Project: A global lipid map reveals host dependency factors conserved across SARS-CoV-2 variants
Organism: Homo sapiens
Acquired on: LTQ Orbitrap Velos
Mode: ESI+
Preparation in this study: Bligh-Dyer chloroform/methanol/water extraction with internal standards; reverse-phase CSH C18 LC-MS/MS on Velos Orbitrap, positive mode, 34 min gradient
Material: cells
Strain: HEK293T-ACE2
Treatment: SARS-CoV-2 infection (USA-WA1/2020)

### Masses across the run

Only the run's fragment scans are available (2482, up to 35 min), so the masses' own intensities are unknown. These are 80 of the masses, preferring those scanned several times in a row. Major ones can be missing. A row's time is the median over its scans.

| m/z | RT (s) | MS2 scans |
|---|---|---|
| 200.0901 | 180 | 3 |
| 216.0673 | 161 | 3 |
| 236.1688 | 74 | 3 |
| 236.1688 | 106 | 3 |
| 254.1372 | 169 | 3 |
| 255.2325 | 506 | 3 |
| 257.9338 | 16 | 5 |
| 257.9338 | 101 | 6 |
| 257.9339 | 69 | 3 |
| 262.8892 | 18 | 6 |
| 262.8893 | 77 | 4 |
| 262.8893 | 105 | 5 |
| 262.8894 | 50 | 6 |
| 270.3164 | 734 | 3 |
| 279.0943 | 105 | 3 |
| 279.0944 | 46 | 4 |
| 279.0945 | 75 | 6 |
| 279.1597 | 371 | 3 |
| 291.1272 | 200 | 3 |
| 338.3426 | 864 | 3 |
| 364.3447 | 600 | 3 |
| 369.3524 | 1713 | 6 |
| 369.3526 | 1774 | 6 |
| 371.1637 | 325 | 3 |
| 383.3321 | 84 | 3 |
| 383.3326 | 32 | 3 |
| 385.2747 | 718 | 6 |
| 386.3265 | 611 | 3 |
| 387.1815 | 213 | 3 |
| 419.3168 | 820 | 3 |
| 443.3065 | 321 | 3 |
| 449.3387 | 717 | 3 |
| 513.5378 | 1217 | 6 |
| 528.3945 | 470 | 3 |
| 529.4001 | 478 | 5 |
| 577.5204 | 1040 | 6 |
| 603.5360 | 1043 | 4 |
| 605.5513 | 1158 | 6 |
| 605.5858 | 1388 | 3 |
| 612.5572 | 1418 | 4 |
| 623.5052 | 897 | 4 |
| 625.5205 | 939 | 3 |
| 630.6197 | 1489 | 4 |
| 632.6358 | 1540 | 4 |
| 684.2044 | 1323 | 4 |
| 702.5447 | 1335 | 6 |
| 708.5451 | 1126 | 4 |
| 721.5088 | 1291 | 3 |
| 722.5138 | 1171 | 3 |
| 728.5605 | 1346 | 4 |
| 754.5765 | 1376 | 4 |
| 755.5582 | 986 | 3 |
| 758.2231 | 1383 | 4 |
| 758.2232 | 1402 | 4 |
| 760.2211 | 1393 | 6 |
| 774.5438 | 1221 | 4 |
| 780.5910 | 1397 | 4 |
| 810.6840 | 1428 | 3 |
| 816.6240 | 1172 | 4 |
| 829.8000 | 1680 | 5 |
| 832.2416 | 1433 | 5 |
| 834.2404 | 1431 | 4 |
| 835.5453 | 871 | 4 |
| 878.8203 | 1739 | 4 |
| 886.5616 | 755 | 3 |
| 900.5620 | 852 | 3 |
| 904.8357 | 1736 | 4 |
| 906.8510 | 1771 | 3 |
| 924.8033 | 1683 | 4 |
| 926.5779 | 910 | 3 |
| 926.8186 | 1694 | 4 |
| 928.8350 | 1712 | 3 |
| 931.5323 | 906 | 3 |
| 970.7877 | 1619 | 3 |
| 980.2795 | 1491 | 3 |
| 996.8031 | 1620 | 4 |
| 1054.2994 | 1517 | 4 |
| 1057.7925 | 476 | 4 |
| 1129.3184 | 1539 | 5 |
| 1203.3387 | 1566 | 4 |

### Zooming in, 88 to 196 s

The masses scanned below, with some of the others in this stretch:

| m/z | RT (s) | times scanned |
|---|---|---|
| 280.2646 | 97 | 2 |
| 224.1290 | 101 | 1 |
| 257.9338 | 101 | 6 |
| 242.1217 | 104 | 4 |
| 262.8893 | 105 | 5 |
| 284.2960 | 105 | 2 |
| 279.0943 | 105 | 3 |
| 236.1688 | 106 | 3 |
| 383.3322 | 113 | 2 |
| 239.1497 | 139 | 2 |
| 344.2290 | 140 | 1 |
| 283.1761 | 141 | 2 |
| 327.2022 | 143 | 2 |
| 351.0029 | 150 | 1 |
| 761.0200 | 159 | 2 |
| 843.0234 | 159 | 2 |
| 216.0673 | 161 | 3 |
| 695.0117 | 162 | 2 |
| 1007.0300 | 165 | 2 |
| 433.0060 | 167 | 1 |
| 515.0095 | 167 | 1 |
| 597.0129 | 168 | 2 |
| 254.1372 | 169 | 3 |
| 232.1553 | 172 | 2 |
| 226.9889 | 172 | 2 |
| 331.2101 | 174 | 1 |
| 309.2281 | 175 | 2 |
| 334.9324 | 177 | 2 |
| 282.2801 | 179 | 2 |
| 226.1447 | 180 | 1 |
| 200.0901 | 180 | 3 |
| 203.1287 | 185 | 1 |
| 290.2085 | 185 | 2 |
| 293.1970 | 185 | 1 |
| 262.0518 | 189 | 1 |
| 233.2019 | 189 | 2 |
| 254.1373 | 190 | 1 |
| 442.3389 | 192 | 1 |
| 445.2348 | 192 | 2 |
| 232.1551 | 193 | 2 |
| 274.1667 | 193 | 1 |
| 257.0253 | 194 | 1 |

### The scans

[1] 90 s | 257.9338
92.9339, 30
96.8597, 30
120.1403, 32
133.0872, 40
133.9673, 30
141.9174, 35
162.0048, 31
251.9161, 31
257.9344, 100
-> Likely inorganic or metal-containing ion.

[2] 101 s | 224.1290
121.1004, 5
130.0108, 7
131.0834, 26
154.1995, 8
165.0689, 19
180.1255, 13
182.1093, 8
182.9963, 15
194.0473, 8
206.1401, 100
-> Ion formula probably C12H18NO3+. This scan alone may not settle the call. Some main peaks are unassigned, so the spectrum may be mixed.

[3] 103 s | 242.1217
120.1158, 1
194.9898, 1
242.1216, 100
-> Ion formula probably C12H20NO2S+. This scan alone may not settle the call.

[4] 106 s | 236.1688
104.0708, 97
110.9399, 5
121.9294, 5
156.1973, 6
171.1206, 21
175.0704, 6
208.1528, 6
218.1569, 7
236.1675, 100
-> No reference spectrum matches. Candidate ion formulas, none certain: C11H26NO2S+, score 0.56. The first would be C11H25NO2S as [M+H]+. Under C11H26NO2S+: fragment formulas: 171.1206 C10H19S+, 104.0708 C4H10NO2+.

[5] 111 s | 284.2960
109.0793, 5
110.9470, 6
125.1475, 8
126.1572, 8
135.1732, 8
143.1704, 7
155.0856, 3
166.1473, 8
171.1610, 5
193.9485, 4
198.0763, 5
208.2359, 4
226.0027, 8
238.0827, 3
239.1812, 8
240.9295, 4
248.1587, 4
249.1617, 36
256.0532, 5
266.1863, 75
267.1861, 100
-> Ion formula probably C18H38NO+. Some main peaks are unassigned, so the spectrum may be mixed.

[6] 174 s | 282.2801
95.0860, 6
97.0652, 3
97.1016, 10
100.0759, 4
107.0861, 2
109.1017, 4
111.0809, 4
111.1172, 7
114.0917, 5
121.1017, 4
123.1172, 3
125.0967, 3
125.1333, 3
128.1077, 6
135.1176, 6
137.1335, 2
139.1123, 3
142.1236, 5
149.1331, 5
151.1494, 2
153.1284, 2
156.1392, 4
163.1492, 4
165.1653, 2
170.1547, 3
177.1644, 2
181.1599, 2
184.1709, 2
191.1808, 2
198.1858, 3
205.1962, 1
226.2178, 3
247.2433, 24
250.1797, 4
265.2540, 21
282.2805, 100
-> Tentatively the lipid FA 18:1 amide (C18H35NO, [M+H]+).
Peaks:
  95.0860 = C7H11+
  97.0652 = C6H9O+
  97.1016 = C7H13+
  100.0759 = C5H10NO+
  107.0861 = C8H11+
  109.1017 = C8H13+
  111.0809 = C7H11O+
  111.1172 = C8H15+
  114.0917 = C6H12NO+
  121.1017 = C9H13+
  123.1172 = C9H15+
  125.0967 = C8H13O+
  125.1333 = C9H17+
  128.1077 = C7H14NO+
  135.1176 = C10H15+
  137.1335 = C10H17+
  139.1123 = C9H15O+
  142.1236 = C8H16NO+
  149.1331 = C11H17+
  151.1494 = C11H19+
  153.1284 = C10H17O+
  156.1392 = C9H18NO+
  165.1653 = C12H21+
  170.1547 = C10H20NO+
  181.1599 = C12H21O+
  184.1709 = C11H22NO+ loss of C7H14
  198.1858 = C12H24NO+ loss of C6H12
  205.1962 = C15H25+
  226.2178 = C14H28NO+ loss of C4H8
  247.2433 = C18H31+ loss of H2O + NH3
  265.2540 = C18H33O+ loss of NH3
  282.2805 = C18H36NO+ (precursor)

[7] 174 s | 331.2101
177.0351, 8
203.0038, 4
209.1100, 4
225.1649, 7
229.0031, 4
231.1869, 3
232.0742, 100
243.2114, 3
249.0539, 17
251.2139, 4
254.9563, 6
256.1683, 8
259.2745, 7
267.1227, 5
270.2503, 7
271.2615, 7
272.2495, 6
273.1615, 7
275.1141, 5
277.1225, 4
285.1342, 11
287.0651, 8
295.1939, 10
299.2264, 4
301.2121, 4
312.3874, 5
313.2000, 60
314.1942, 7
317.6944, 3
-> Ion formula C15H32NaO6+; adduct and structure open. Another ion of the same compound would help confirm this. Some main peaks are unassigned, so the spectrum may be mixed.

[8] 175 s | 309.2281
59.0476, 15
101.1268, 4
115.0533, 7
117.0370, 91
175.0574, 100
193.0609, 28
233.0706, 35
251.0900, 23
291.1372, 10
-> Ion formula C15H33O6+; adduct and structure open. This scan alone may not settle the call. Some main peaks are unassigned, so the spectrum may be mixed.

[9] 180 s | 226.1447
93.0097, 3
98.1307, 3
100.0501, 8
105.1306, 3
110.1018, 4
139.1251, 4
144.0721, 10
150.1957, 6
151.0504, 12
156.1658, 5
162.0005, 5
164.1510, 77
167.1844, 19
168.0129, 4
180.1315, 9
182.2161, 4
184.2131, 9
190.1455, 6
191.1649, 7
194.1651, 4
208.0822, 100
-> Ion formula probably C12H20NO3+. This scan alone may not settle the call. Some main peaks are unassigned, so the spectrum may be mixed.

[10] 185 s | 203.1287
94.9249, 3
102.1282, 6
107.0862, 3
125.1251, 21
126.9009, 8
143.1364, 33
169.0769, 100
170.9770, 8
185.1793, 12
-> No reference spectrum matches. No confident formula.

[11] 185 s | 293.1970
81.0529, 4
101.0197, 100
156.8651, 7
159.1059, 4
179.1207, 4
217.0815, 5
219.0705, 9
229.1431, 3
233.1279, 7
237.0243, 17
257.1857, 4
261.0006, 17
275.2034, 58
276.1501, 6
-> Ion formula C14H29O6+; adduct and structure open. This scan alone may not settle the call. Some main peaks are unassigned, so the spectrum may be mixed.

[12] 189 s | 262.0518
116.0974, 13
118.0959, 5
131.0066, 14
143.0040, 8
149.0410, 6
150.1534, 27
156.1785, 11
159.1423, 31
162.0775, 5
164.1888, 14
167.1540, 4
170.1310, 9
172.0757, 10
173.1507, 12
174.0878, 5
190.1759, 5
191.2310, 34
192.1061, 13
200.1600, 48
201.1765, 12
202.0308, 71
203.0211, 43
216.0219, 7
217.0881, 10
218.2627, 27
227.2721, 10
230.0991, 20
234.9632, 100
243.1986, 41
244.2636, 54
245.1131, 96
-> Ion formula probably C11H13NNaO3S+. Another ion of the same compound would help confirm this. Some main peaks are unassigned, so the spectrum may be mixed.

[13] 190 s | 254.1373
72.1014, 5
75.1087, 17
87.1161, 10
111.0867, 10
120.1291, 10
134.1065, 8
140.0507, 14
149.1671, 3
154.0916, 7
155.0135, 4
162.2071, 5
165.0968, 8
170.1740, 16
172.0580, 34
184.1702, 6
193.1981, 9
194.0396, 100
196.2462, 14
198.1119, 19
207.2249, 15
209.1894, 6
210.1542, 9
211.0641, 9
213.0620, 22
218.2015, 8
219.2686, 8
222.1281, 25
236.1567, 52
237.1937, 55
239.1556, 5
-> Ion formula probably C11H21NNaO4+. Another ion of the same compound would help confirm this. Some main peaks are unassigned, so the spectrum may be mixed.

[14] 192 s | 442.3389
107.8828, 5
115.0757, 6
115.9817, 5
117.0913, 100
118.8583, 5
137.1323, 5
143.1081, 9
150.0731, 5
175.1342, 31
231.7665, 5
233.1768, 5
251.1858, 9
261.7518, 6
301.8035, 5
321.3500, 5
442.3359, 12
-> [M+NH4]+ of C21H44O8; best candidate, uncertain: PPG (7), CC(O)COC(C)COC(C)COC(C)COC(C)COC(C)COC(C)CO. This scan alone may not settle the call.
Peaks:
  115.0757 = C6H11O2+
  117.0913 = C6H13O2+
  137.1323 = C10H17+
  143.1081 = C8H15O2+
  175.1342 = C9H19O3+
  251.1858 = C12H27O5+
  442.3359 = C21H48NO8+ (precursor)
Chance of each structure for C21H44O8 [M+NH4]+:
  PPG (7), CC(O)COC(C)COC(C)COC(C)COC(C)COC(C)COC(C)CO 0.52
  not listed 0.48

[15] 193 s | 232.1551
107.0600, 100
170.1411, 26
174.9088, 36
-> Ion formula probably C11H22NO4+. Some main peaks are unassigned, so the spectrum may be mixed.

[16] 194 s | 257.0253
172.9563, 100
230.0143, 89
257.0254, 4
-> Likely formula C11H10Cl2N2O ([M+H]+, ion C11H11Cl2N2O+). Likely class: Benzene and substituted derivatives.
Peaks:
  172.9563 = C7H3Cl2O+ loss of C4H8N2
  230.0143 = C10H10Cl2NO+ loss of HCN
  257.0254 = C11H11Cl2N2O+ (precursor)

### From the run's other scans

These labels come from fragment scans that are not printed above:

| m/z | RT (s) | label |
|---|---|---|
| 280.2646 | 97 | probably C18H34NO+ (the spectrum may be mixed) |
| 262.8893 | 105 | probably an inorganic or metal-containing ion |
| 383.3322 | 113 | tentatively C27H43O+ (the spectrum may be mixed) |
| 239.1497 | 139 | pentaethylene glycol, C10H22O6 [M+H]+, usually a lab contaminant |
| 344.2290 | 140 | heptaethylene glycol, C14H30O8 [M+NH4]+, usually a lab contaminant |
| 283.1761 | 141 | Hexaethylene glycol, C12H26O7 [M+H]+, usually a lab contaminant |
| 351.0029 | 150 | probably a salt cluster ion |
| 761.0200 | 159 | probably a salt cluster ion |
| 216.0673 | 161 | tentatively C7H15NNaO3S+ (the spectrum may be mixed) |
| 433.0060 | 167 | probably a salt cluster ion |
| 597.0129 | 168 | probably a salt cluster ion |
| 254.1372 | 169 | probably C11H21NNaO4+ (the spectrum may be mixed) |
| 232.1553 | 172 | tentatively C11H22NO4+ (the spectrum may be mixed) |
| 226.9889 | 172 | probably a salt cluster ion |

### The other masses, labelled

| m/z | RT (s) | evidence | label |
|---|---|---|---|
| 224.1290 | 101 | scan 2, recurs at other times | tentatively C12H18NO3+ (the spectrum may be mixed) (perhaps background, or a peak's tail) |
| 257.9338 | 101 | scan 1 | probably an inorganic or metal-containing ion |
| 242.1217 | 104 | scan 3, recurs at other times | tentatively C12H20NO2S+ (perhaps background, or a peak's tail) |
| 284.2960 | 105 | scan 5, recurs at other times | tentatively C18H38NO+ (the spectrum may be mixed) (perhaps background, or a peak's tail) |
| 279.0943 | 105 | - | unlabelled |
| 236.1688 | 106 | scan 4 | unlabelled |
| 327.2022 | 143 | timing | probably [M+H]+ of the molecule that gives 344.2290 (heptaethylene glycol), usually a lab contaminant |
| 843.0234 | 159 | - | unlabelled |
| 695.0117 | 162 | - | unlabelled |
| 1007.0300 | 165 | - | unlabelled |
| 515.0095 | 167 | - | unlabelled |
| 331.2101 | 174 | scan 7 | probably C15H32NaO6+ (the spectrum may be mixed) |
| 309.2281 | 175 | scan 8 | probably C15H33O6+ (the spectrum may be mixed) |
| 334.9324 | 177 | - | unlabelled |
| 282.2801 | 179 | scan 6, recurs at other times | tentatively FA 18:1 amide, C18H35NO [M+H]+, usually a lab contaminant (perhaps background, or a peak's tail) |
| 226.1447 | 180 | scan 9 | tentatively C12H20NO3+ (the spectrum may be mixed) |
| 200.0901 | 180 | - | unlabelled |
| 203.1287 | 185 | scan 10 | unlabelled |
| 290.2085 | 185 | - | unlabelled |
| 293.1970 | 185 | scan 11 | probably C14H29O6+ (the spectrum may be mixed) |
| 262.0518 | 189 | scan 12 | tentatively C11H13NNaO3S+ (the spectrum may be mixed) |
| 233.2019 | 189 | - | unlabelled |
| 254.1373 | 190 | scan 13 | tentatively C11H21NNaO4+ (the spectrum may be mixed) |
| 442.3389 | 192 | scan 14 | tentatively PPG (7), C21H44O8 [M+NH4]+, usually a lab contaminant |
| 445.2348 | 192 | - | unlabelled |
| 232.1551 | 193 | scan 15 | tentatively C11H22NO4+ (the spectrum may be mixed) |
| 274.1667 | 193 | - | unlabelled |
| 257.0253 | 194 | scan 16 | probably C11H10Cl2N2O [M+H]+ |

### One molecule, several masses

- At 140 s, 2 masses probably come from one molecule, heptaethylene glycol (C14H30O8), usually a lab contaminant: 344.2290 [M+NH4]+ and 327.2022 [M+H]+.